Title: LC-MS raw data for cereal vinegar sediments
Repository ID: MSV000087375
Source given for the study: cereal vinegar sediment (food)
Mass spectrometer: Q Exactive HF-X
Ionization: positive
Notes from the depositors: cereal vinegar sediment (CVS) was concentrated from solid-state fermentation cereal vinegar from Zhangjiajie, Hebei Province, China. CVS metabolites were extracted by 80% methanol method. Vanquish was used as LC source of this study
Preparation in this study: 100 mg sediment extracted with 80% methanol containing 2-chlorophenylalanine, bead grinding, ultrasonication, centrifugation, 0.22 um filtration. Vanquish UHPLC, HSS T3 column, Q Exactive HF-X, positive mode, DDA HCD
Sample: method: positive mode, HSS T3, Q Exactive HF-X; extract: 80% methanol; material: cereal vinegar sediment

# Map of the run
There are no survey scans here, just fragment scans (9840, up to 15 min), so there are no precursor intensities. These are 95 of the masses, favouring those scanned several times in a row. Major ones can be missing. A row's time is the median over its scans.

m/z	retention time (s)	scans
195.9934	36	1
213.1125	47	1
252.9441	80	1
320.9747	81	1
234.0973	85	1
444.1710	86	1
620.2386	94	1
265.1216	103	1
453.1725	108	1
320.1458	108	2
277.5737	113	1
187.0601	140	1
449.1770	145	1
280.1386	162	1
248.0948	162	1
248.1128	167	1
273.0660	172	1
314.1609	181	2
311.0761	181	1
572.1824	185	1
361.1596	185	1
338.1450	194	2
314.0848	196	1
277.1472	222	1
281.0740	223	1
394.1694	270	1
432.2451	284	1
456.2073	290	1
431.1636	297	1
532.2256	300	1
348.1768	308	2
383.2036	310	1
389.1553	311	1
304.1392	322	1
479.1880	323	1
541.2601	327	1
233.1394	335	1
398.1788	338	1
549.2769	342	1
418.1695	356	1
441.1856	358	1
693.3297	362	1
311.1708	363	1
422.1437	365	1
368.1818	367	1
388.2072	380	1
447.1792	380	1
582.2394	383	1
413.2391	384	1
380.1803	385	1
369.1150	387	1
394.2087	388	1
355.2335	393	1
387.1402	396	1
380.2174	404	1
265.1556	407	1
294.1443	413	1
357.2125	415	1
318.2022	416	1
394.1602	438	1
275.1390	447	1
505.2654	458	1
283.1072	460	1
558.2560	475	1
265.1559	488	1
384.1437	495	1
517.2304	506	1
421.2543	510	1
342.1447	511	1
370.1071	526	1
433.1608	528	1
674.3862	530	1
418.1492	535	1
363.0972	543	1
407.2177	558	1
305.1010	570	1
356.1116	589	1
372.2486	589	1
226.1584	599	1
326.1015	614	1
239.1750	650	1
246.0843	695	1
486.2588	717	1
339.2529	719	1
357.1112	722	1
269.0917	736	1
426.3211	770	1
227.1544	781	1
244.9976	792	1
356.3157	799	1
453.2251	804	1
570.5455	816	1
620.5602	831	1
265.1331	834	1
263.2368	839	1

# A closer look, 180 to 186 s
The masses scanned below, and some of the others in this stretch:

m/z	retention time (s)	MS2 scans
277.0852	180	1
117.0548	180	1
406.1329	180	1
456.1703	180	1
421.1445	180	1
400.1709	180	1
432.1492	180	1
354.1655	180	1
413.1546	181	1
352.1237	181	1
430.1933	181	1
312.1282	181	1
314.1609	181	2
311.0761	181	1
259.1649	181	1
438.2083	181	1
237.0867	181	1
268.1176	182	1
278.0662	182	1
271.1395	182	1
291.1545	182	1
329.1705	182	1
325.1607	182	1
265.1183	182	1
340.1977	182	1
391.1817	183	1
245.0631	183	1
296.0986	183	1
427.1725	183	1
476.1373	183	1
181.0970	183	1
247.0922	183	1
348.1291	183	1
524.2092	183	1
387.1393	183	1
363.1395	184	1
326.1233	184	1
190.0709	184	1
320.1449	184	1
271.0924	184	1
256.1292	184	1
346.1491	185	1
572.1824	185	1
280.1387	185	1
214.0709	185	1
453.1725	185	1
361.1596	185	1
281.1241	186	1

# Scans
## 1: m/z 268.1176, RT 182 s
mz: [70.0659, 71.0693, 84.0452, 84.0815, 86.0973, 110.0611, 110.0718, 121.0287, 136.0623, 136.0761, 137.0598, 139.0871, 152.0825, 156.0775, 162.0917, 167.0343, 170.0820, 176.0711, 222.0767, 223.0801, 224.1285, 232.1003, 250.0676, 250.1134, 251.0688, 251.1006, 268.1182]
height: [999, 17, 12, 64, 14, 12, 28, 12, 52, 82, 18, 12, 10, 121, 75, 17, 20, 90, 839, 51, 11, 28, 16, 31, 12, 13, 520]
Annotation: Tentative composition C13H18NO5+.
Fragment ions: m/z 70.0659 C4H8N+ (C9H10O5 lost); m/z 84.0815 C5H10N+ (C8H8O5 lost); m/z 136.0761 C8H10NO+ (C5H8O4 lost); m/z 162.0917 C10H12NO+ (C3H6O4 lost); m/z 176.0711 C10H10NO2+ (C3H8O3 lost); m/z 222.0767 C11H12NO4+ (C2H6O lost); m/z 268.1182 C13H18NO5+ precursor

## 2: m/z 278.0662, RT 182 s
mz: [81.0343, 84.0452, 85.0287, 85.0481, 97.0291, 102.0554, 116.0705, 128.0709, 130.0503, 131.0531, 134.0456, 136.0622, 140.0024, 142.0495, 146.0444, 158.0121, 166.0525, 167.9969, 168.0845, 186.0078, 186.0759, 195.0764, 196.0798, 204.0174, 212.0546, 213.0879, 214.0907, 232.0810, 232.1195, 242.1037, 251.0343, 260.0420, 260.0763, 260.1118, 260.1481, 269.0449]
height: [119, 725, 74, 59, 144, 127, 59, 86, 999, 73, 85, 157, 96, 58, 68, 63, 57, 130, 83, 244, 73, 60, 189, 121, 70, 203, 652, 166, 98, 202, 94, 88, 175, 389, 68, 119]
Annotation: Fragments with one fitting formula: 136.0622 C5H6N5+, 130.0503 C5H8NO3+, 97.0291 C5H5O2+, 85.0287 C4H5O2+, 84.0452 C4H6NO+, 81.0343 C5H5O+. Commonly read as 136.0622 (protonated adenine), 84.0452 (glutamate or glutamine fragment), though other structures fit.

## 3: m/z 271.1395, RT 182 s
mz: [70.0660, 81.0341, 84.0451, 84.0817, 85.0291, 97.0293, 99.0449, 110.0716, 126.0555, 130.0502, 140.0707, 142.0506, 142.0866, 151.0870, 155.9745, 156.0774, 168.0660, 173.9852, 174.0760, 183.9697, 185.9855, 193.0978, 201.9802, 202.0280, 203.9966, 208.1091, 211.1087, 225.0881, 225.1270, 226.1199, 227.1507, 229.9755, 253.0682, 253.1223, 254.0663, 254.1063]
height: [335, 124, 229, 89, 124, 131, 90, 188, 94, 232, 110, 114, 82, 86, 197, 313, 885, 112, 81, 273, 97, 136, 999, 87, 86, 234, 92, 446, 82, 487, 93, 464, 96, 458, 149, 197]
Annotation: Losses from the precursor: CH3NO to 226.1199. Fragments with one fitting formula: 168.0660 C8H10NO3+, 156.0774 C6H10N3O2+, 151.0870 C8H11N2O+, 142.0866 C7H12NO2+, 142.0506 C6H8NO3+, 130.0502 C5H8NO3+, 126.0555 C6H8NO2+, 110.0716 C5H8N3+, 84.0817 C5H10N+, 84.0451 C4H6NO+, 70.0660 C4H8N+. Commonly read as 110.0716 (histidine immonium), 84.0451 (glutamate or glutamine fragment), 70.0660 (proline immonium), though other structures fit.

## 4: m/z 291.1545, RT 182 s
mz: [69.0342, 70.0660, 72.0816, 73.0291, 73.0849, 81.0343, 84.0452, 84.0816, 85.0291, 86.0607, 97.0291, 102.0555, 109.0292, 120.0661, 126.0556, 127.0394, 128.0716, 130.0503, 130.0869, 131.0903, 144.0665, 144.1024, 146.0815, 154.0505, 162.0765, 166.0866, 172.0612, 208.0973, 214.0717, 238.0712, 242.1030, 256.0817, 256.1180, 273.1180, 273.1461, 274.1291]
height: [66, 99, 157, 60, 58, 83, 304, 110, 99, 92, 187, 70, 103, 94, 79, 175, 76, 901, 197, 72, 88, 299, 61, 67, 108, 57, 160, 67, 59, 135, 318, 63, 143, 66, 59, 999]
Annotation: Composition C12H23N2O6+; not identified further.
Fragment ions: m/z 69.0342 C4H5O+; m/z 70.0660 C4H8N+; m/z 72.0816 C4H10N+; m/z 73.0291 C3H5O2+; m/z 81.0343 C5H5O+; m/z 84.0452 C4H6NO+; m/z 84.0816 C5H10N+; m/z 85.0291 C4H5O2+; m/z 86.0607 C4H8NO+; m/z 97.0291 C5H5O2+ (C7H18N2O4 lost); m/z 102.0555 C4H8NO2+ (C8H15NO4 lost); m/z 109.0292 C6H5O2+; m/z 120.0661 C4H10NO3+ (C8H13NO3 lost); m/z 126.0556 C6H8NO2+ (C6H15NO4 lost); m/z 127.0394 C6H7O3+ (C6H16N2O3 lost); m/z 128.0716 C6H10NO2+ (C6H13NO4 lost); m/z 130.0503 C5H8NO3+ (C7H15NO3 lost); m/z 130.0869 C6H12NO2+ (C6H11NO4 lost); m/z 144.0665 C6H10NO3+ (C6H13NO3 lost); m/z 144.1024 C7H14NO2+ (C5H9NO4 lost); m/z 146.0815 C6H12NO3+ (C6H11NO3 lost); m/z 154.0505 C7H8NO3+; m/z 162.0765 C6H12NO4+ (C6H11NO2 lost); m/z 166.0866 C9H12NO2+; m/z 172.0612 C7H10NO4+ (C5H13NO2 lost); m/z 208.0973 C11H14NO3+; m/z 214.0717 C9H12NO5+; m/z 242.1030 C11H16NO5+; m/z 273.1461 C12H21N2O5+ (H2O lost); m/z 274.1291 C12H20NO6+ (NH3 lost)

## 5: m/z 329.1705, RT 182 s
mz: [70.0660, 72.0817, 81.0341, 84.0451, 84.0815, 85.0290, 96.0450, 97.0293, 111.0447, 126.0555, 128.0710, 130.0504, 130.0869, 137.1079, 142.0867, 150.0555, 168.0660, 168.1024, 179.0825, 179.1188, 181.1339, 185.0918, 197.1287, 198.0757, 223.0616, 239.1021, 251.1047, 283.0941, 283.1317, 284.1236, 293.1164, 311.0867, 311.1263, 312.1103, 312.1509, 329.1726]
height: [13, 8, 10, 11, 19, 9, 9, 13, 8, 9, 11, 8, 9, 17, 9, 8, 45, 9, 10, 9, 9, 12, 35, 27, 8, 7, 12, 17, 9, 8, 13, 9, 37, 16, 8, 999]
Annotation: Losses from the precursor: C5H8O4 to 197.1287. Fragments with one fitting formula: 168.0660 C8H10NO3+, 142.0867 C7H12NO2+, 137.1079 C8H13N2+, 130.0869 C6H12NO2+, 130.0504 C5H8NO3+, 128.0710 C6H10NO2+, 126.0555 C6H8NO2+, 111.0447 C6H7O2+, 97.0293 C5H5O2+, 96.0450 C5H6NO+, 85.0290 C4H5O2+, 84.0815 C5H10N+, 84.0451 C4H6NO+, 81.0341 C5H5O+. Commonly read as 84.0815 (lysine or pipecolate immonium), 84.0451 (glutamate or glutamine fragment), though other structures fit.

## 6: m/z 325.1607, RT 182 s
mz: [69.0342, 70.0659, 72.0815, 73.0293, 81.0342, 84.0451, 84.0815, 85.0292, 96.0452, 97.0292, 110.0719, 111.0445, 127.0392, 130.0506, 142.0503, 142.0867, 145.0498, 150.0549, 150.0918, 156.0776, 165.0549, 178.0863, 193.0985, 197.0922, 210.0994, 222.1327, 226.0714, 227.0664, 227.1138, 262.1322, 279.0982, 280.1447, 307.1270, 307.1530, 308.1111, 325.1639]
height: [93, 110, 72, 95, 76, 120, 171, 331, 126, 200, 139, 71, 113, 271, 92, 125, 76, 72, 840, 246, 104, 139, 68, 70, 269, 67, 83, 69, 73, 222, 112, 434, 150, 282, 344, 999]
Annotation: Tentative composition C12H25N2O8+. This ion alone may not settle the call.
Fragment ions: m/z 69.0342 C4H5O+; m/z 70.0659 C4H8N+; m/z 72.0815 C4H10N+; m/z 73.0293 C3H5O2+; m/z 81.0342 C5H5O+; m/z 84.0451 C4H6NO+; m/z 84.0815 C5H10N+; m/z 85.0292 C4H5O2+; m/z 96.0452 C5H6NO+; m/z 97.0292 C5H5O2+; m/z 111.0445 C6H7O2+; m/z 127.0392 C6H7O3+; m/z 130.0506 C5H8NO3+ (C7H17NO5 lost); m/z 142.0503 C6H8NO3+; m/z 142.0867 C7H12NO2+ (C5H13NO6 lost); m/z 145.0498 C6H9O4+ (C6H16N2O4 lost); m/z 150.0549 C8H8NO2+; m/z 150.0918 C9H12NO+; m/z 165.0549 C9H9O3+; m/z 178.0863 C10H12NO2+; m/z 193.0985 C10H13N2O2+; m/z 197.0922 C9H13N2O3+; m/z 226.0714 C10H12NO5+; m/z 227.0664 C9H11N2O5+; m/z 227.1138 C8H19O7+ (C4H6N2O lost); m/z 325.1639 C12H25N2O8+ precursor

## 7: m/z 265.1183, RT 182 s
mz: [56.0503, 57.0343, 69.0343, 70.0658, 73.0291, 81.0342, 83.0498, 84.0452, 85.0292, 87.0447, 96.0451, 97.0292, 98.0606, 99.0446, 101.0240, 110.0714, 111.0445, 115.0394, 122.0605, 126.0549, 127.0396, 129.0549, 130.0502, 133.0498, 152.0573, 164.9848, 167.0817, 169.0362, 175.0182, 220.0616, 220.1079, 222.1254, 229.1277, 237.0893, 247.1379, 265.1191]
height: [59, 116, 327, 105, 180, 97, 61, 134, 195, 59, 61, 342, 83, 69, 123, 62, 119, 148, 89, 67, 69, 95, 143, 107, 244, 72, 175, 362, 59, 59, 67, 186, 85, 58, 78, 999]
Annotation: Tentative composition C13H17N2O4+.
Fragment ions: m/z 56.0503 C3H6N+; m/z 57.0343 C3H5O+; m/z 69.0343 C4H5O+ (C9H12N2O3 lost); m/z 70.0658 C4H8N+ (C9H9NO4 lost); m/z 73.0291 C3H5O2+ (C10H12N2O2 lost); m/z 81.0342 C5H5O+ (C8H12N2O3 lost); m/z 83.0498 C5H7O+ (C8H10N2O3 lost); m/z 84.0452 C4H6NO+ (C9H11NO3 lost); m/z 85.0292 C4H5O2+ (C9H12N2O2 lost); m/z 87.0447 C4H7O2+ (C9H10N2O2 lost); m/z 96.0451 C5H6NO+ (C8H11NO3 lost); m/z 97.0292 C5H5O2+ (C8H12N2O2 lost); m/z 98.0606 C5H8NO+ (C8H9NO3 lost); m/z 99.0446 C5H7O2+ (C8H10N2O2 lost); m/z 101.0240 C4H5O3+ (C9H12N2O lost); m/z 111.0445 C6H7O2+ (C7H10N2O2 lost); m/z 115.0394 C5H7O3+ (C8H10N2O lost); m/z 122.0605 C7H8NO+ (C6H9NO3 lost); m/z 126.0549 C6H8NO2+ (C7H9NO2 lost); m/z 127.0396 C6H7O3+ (C7H10N2O lost); m/z 129.0549 C6H9O3+ (C7H8N2O lost); m/z 130.0502 C5H8NO3+ (C8H9NO lost); m/z 133.0498 C5H9O4+ (C8H8N2 lost); m/z 167.0817 C8H11N2O2+ (C5H6O2 lost); m/z 220.0616 C11H10NO4+ (C2H7N lost); m/z 265.1191 C13H17N2O4+ precursor

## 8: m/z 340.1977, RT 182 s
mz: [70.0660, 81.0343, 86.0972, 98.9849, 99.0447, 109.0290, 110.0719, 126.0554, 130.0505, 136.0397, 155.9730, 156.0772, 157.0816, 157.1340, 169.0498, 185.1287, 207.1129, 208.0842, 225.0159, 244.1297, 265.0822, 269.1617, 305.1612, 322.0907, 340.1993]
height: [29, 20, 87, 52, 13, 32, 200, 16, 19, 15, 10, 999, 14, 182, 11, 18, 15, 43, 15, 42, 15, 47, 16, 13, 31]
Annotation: C15H26N5O4+; most likely C15H25N5O4 as [M+H]+. No structure assigned.
Fragment ions: m/z 86.0972 C5H12N+; m/z 110.0719 C5H8N3+; m/z 156.0772 C6H10N3O2+ (C9H16N2O2 lost); m/z 157.1340 C8H17N2O+ (C7H9N3O3 lost); m/z 208.0842 C8H10N5O2+ (C7H16O2 lost); m/z 244.1297 C10H18N3O4+ (C5H8N2 lost); m/z 269.1617 C12H21N4O3+ (C3H5NO lost); m/z 340.1993 C15H26N5O4+ precursor

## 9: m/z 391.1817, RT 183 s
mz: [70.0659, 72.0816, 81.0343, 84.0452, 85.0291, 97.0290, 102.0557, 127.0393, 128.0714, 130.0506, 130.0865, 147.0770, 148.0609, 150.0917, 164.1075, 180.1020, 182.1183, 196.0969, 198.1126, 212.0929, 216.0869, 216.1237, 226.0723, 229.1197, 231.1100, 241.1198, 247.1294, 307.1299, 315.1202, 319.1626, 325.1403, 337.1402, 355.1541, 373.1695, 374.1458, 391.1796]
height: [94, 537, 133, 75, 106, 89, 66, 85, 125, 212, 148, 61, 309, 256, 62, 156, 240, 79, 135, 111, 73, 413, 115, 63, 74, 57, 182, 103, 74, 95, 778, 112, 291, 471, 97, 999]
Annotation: Fragments with one fitting formula: 164.1075 C10H14NO+, 150.0917 C9H12NO+, 148.0609 C5H10NO4+, 147.0770 C5H11N2O3+, 130.0865 C6H12NO2+, 130.0506 C5H8NO3+, 128.0714 C6H10NO2+, 127.0393 C6H7O3+, 102.0557 C4H8NO2+, 97.0290 C5H5O2+, 85.0291 C4H5O2+, 84.0452 C4H6NO+, 81.0343 C5H5O+, 72.0816 C4H10N+, 70.0659 C4H8N+.

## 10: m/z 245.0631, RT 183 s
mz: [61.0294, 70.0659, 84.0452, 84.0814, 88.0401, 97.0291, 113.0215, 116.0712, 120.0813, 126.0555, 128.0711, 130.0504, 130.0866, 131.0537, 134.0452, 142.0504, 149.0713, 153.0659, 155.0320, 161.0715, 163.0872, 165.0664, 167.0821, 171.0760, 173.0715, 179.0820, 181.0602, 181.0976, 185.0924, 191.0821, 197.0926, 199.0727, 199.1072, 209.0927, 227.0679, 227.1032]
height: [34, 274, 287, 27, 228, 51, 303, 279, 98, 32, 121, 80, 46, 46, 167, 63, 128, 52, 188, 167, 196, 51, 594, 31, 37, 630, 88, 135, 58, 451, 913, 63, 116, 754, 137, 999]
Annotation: Losses from the precursor: C5H8O4 to 113.0215. Fragments with one fitting formula: 142.0504 C6H8NO3+.

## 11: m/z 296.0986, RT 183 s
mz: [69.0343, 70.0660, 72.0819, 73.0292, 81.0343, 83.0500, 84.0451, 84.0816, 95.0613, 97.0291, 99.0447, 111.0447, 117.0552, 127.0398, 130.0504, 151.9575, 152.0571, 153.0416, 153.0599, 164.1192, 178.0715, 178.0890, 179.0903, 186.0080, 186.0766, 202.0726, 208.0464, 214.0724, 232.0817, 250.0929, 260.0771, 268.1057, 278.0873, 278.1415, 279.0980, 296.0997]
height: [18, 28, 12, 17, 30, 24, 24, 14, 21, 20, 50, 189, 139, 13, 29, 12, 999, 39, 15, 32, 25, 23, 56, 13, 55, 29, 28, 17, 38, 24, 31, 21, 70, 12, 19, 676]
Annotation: C11H14N5O5+; most likely C11H13N5O5 as [M+H]+. No structure assigned.
Fragment ions: m/z 99.0447 C5H7O2+ (C6H7N5O3 lost); m/z 111.0447 C6H7O2+ (C5H7N5O3 lost); m/z 117.0552 C5H9O3+ (C6H5N5O2 lost); m/z 152.0571 C5H6N5O+ (C6H8O4 lost); m/z 186.0766 C8H12NO4+ (C3H2N4O lost); m/z 296.0997 C11H14N5O5+ precursor

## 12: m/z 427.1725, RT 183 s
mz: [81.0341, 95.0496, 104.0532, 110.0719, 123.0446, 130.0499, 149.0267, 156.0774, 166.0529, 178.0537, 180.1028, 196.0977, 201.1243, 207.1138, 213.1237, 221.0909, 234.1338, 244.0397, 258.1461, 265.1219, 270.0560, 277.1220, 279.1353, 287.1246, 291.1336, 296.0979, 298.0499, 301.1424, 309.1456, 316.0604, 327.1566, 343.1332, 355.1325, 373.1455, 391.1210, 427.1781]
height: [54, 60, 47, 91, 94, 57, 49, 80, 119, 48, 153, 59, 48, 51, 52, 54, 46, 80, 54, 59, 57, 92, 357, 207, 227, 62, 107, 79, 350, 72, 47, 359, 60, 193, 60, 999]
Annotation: Reads as calcium adduct ion (CaC16H32N2O7Na+).

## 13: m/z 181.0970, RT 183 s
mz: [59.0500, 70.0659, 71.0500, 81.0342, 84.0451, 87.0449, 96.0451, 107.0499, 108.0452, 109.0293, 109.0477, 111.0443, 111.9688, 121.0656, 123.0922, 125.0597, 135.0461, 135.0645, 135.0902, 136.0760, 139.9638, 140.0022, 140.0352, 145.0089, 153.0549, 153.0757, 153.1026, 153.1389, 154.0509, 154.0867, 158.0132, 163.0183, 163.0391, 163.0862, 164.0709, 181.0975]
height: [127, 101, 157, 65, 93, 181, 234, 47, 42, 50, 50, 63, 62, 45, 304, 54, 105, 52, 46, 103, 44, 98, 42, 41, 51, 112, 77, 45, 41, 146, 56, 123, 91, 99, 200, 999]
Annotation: Composition C9H13N2O2+; not identified further.
Fragment ions: m/z 59.0500 C3H7O+ (C6H6N2O lost); m/z 70.0659 C4H8N+ (C5H5NO2 lost); m/z 71.0500 C4H7O+ (C5H6N2O lost); m/z 81.0342 C5H5O+ (C4H8N2O lost); m/z 84.0451 C4H6NO+ (C5H7NO lost); m/z 87.0449 C4H7O2+ (C5H6N2 lost); m/z 96.0451 C5H6NO+ (C4H7NO lost); m/z 107.0499 C7H7O+ (C2H6N2O lost); m/z 108.0452 C6H6NO+ (C3H7NO lost); m/z 109.0293 C6H5O2+ (C3H8N2 lost); m/z 111.0443 C6H7O2+ (C3H6N2 lost); m/z 121.0656 C8H9O+ (CH4N2O lost); m/z 123.0922 C7H11N2+ (C2H2O2 lost); m/z 125.0597 C7H9O2+ (C2H4N2 lost); m/z 136.0760 C8H10NO+ (CH3NO lost); m/z 153.1026 C8H13N2O+ (CO lost); m/z 154.0867 C8H12NO2+ (HCN lost); m/z 164.0709 C9H10NO2+ (NH3 lost); m/z 181.0975 C9H13N2O2+ precursor

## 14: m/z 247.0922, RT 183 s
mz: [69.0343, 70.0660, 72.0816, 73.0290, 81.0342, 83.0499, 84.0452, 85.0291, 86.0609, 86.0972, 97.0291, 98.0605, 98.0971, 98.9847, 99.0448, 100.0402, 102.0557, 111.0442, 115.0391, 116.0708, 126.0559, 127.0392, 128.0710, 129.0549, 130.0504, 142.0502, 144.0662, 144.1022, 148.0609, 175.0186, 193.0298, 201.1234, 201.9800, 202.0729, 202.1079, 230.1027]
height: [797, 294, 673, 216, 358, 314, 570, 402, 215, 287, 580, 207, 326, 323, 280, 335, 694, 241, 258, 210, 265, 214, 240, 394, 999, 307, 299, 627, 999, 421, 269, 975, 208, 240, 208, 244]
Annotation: C9H15N2O6+; most likely C9H14N2O6 as [M+H]+. No structure assigned.
Fragment ions: m/z 69.0343 C4H5O+ (C5H10N2O5 lost); m/z 70.0660 C4H8N+ (C5H7NO6 lost); m/z 72.0816 C4H10N+ (C5H5NO6 lost); m/z 73.0290 C3H5O2+ (C6H10N2O4 lost); m/z 81.0342 C5H5O+ (C4H10N2O5 lost); m/z 83.0499 C5H7O+ (C4H8N2O5 lost); m/z 84.0452 C4H6NO+ (C5H9NO5 lost); m/z 85.0291 C4H5O2+ (C5H10N2O4 lost); m/z 86.0609 C4H8NO+ (C5H7NO5 lost); m/z 86.0972 C5H12N+ (C4H3NO6 lost); m/z 97.0291 C5H5O2+ (C4H10N2O4 lost); m/z 98.0605 C5H8NO+ (C4H7NO5 lost); m/z 98.0971 C6H12N+ (C3H3NO6 lost); m/z 99.0448 C5H7O2+ (C4H8N2O4 lost); m/z 100.0402 C4H6NO2+ (C5H9NO4 lost); m/z 102.0557 C4H8NO2+ (C5H7NO4 lost); m/z 111.0442 C6H7O2+ (C3H8N2O4 lost); m/z 115.0391 C5H7O3+ (C4H8N2O3 lost); m/z 116.0708 C5H10NO2+ (C4H5NO4 lost); m/z 126.0559 C6H8NO2+ (C3H7NO4 lost); m/z 127.0392 C6H7O3+ (C3H8N2O3 lost); m/z 128.0710 C6H10NO2+ (C3H5NO4 lost); m/z 129.0549 C6H9O3+ (C3H6N2O3 lost); m/z 130.0504 C5H8NO3+ (C4H7NO3 lost); m/z 142.0502 C6H8NO3+ (C3H7NO3 lost); m/z 144.0662 C6H10NO3+ (C3H5NO3 lost); m/z 144.1022 C7H14NO2+ (C2HNO4 lost); m/z 148.0609 C5H10NO4+ (C4H5NO2 lost); m/z 202.0729 C8H12NO5+ (CH3NO lost)

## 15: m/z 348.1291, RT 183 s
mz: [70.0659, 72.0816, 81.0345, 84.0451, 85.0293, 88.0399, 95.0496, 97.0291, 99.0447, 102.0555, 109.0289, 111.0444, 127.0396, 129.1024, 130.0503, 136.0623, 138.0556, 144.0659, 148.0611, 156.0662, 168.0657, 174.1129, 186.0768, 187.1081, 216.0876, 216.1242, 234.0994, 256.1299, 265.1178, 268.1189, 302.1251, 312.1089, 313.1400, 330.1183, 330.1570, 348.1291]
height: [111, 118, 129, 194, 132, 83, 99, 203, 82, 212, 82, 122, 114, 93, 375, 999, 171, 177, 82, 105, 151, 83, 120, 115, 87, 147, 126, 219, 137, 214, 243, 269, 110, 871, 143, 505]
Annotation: Tentative composition C14H22NO9+. This ion alone may not settle the call.
Fragment ions: m/z 70.0659 C4H8N+; m/z 72.0816 C4H10N+; m/z 81.0345 C5H5O+; m/z 84.0451 C4H6NO+; m/z 85.0293 C4H5O2+; m/z 88.0399 C3H6NO2+; m/z 95.0496 C6H7O+; m/z 97.0291 C5H5O2+; m/z 99.0447 C5H7O2+; m/z 102.0555 C4H8NO2+; m/z 109.0289 C6H5O2+; m/z 111.0444 C6H7O2+; m/z 127.0396 C6H7O3+; m/z 130.0503 C5H8NO3+; m/z 138.0556 C7H8NO2+; m/z 144.0659 C6H10NO3+; m/z 148.0611 C5H10NO4+; m/z 156.0662 C7H10NO3+ (C7H12O6 lost); m/z 168.0657 C8H10NO3+ (C6H12O6 lost); m/z 174.1129 C8H16NO3+ (C6H6O6 lost); m/z 186.0768 C8H12NO4+ (C6H10O5 lost); m/z 216.0876 C9H14NO5+ (C5H8O4 lost); m/z 216.1242 C10H18NO4+ (C4H4O5 lost); m/z 268.1189 C13H18NO5+ (CH4O4 lost); m/z 302.1251 C13H20NO7+ (CH2O2 lost); m/z 312.1089 C14H18NO7+ (2 H2O lost); m/z 348.1291 C14H22NO9+ precursor

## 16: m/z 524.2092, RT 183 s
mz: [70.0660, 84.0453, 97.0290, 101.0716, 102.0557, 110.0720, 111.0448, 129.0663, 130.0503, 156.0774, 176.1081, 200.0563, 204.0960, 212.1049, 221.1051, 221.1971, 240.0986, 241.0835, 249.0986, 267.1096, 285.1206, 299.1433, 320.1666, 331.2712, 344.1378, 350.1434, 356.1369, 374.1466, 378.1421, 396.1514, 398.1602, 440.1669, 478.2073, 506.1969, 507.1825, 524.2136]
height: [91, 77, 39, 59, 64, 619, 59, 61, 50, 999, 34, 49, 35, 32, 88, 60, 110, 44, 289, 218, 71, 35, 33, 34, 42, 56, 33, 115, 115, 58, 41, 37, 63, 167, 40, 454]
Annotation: C21H30N7O9+; most likely C21H29N7O9 as [M+H]+. No structure assigned.
Fragment ions: m/z 70.0660 C4H8N+; m/z 84.0453 C4H6NO+; m/z 101.0716 C4H9N2O+; m/z 102.0557 C4H8NO2+; m/z 110.0720 C5H8N3+; m/z 111.0448 C6H7O2+; m/z 129.0663 C5H9N2O2+; m/z 130.0503 C5H8NO3+; m/z 156.0774 C6H10N3O2+; m/z 200.0563 C8H10NO5+; m/z 221.1051 C10H13N4O2+; m/z 240.0986 C10H14N3O4+; m/z 285.1206 C11H17N4O5+; m/z 344.1378 C16H18N5O4+ (C5H12N2O5 lost); m/z 350.1434 C10H20N7O7+ (C11H10O2 lost); m/z 378.1421 C16H20N5O6+ (C5H10N2O3 lost); m/z 478.2073 C20H28N7O7+ (CH2O2 lost); m/z 524.2136 C21H30N7O9+ precursor

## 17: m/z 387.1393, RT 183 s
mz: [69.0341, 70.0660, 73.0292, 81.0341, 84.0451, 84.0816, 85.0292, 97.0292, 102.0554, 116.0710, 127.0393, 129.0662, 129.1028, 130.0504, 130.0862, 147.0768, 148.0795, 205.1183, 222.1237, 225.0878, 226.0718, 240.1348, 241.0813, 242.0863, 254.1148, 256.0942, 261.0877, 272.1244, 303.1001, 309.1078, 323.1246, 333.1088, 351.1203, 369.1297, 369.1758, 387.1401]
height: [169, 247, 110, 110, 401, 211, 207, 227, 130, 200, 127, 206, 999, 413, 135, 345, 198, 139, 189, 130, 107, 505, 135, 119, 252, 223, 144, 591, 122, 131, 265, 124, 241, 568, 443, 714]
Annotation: Losses from the precursor: H2O to 369.1297, 2 H2O to 351.1203, CH2O2 + H2O to 323.1246, C6H10O5 to 225.0878. Fragments with one fitting formula: 147.0768 C5H11N2O3+, 130.0504 C5H8NO3+, 129.1028 C6H13N2O+, 129.0662 C5H9N2O2+, 127.0393 C6H7O3+, 116.0710 C5H10NO2+, 102.0554 C4H8NO2+, 97.0292 C5H5O2+, 85.0292 C4H5O2+, 84.0816 C5H10N+, 84.0451 C4H6NO+, 81.0341 C5H5O+, 73.0292 C3H5O2+, 70.0660 C4H8N+, 69.0341 C4H5O+. Commonly read as 84.0816 (lysine or pipecolate immonium), 84.0451 (glutamate or glutamine fragment), 70.0660 (proline immonium), though other structures fit.

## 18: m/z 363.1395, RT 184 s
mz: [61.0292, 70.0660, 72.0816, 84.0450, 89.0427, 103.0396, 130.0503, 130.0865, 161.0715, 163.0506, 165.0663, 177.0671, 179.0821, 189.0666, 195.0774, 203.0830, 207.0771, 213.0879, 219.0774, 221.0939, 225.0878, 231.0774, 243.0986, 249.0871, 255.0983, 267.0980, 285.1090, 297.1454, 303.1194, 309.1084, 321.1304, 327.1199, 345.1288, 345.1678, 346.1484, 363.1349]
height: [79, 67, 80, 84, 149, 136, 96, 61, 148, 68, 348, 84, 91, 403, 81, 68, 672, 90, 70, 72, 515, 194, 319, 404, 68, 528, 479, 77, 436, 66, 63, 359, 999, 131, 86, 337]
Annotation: C14H23N2O9+; most likely C14H22N2O9 as [M+H]+. No structure assigned.
Fragment ions: m/z 61.0292 C2H5O2+; m/z 70.0660 C4H8N+; m/z 72.0816 C4H10N+; m/z 84.0450 C4H6NO+; m/z 103.0396 C4H7O3+; m/z 130.0503 C5H8NO3+; m/z 130.0865 C6H12NO2+; m/z 161.0715 C9H9N2O+; m/z 163.0506 C8H7N2O2+; m/z 165.0663 C8H9N2O2+ (C6H14O7 lost); m/z 177.0671 C9H9N2O2+; m/z 179.0821 C9H11N2O2+ (C5H12O7 lost); m/z 189.0666 C10H9N2O2+; m/z 195.0774 C9H11N2O3+ (C5H12O6 lost); m/z 203.0830 C11H11N2O2+; m/z 213.0879 C9H13N2O4+ (C5H10O5 lost); m/z 219.0774 C11H11N2O3+; m/z 221.0939 C11H13N2O3+; m/z 225.0878 C10H13N2O4+ (C4H10O5 lost); m/z 231.0774 C12H11N2O3+; m/z 243.0986 C10H15N2O5+ (C4H8O4 lost); m/z 249.0871 C12H13N2O4+; m/z 255.0983 C11H15N2O5+ (C3H8O4 lost); m/z 267.0980 C12H15N2O5+; m/z 285.1090 C12H17N2O6+ (C2H6O3 lost); m/z 303.1194 C12H19N2O7+ (C2H4O2 lost); m/z 321.1304 C12H21N2O8+ (C2H2O lost); m/z 327.1199 C14H19N2O7+ (2 H2O lost)

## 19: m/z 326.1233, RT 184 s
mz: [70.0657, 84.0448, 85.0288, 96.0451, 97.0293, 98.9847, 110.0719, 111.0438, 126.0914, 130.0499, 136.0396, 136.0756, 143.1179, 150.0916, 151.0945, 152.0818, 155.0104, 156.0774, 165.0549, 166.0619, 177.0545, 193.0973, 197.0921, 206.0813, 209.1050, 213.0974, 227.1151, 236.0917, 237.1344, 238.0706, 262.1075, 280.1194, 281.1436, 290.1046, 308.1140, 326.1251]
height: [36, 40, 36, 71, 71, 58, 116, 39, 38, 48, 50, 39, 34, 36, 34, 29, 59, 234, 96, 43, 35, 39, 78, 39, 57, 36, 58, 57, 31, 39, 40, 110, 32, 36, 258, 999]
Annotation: Tentative composition C15H20NO7+. This scan alone may not settle the call.
Fragment ions: m/z 70.0657 C4H8N+; m/z 84.0448 C4H6NO+; m/z 85.0288 C4H5O2+; m/z 96.0451 C5H6NO+; m/z 97.0293 C5H5O2+; m/z 111.0438 C6H7O2+; m/z 126.0914 C7H12NO+; m/z 130.0499 C5H8NO3+ (C10H12O4 lost); m/z 136.0396 C7H6NO2+ (C8H14O5 lost); m/z 136.0756 C8H10NO+ (C7H10O6 lost); m/z 150.0916 C9H12NO+ (C6H8O6 lost); m/z 165.0549 C9H9O3+ (C6H11NO4 lost); m/z 177.0545 C10H9O3+ (C5H11NO4 lost); m/z 206.0813 C11H12NO3+ (C4H8O4 lost); m/z 209.1050 C11H15NO3+•; m/z 280.1194 C14H18NO5+ (CH2O2 lost); m/z 290.1046 C15H16NO5+ (2 H2O lost); m/z 308.1140 C15H18NO6+ (H2O lost); m/z 326.1251 C15H20NO7+ precursor

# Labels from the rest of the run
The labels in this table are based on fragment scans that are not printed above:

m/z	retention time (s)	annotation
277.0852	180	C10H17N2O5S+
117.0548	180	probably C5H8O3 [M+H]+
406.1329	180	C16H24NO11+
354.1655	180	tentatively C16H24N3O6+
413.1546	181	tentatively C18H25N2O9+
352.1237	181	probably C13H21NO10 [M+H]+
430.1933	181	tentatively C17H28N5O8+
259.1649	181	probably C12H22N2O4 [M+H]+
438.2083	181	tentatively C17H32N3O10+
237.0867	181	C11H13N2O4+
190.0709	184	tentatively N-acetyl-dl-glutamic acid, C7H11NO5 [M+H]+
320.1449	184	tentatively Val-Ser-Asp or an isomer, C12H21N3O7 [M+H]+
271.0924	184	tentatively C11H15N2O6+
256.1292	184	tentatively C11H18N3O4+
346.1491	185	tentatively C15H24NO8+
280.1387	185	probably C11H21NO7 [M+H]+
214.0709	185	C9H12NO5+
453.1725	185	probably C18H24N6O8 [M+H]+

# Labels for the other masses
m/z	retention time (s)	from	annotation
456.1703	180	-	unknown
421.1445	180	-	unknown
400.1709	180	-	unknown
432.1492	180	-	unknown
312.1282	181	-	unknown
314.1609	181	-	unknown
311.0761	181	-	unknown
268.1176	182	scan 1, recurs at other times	tentatively C13H18NO5+ (perhaps background, or a peak's tail)
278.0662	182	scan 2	unknown
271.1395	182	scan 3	unknown
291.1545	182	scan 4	C12H23N2O6+
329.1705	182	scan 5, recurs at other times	unknown (perhaps background, or a peak's tail)
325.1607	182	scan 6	tentatively C12H25N2O8+
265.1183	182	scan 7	tentatively C13H17N2O4+
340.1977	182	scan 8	probably C15H25N5O4 [M+H]+
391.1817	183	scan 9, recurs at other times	unknown (perhaps background, or a peak's tail)
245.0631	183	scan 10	unknown
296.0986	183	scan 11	probably C11H13N5O5 [M+H]+
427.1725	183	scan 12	probably a calcium adduct ion
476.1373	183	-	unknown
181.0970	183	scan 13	C9H13N2O2+
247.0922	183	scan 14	probably C9H14N2O6 [M+H]+
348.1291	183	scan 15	tentatively C14H22NO9+
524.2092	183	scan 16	probably C21H29N7O9 [M+H]+
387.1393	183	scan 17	unknown
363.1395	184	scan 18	probably C14H22N2O9 [M+H]+
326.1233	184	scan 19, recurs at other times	tentatively C15H20NO7+ (perhaps background, or a peak's tail)
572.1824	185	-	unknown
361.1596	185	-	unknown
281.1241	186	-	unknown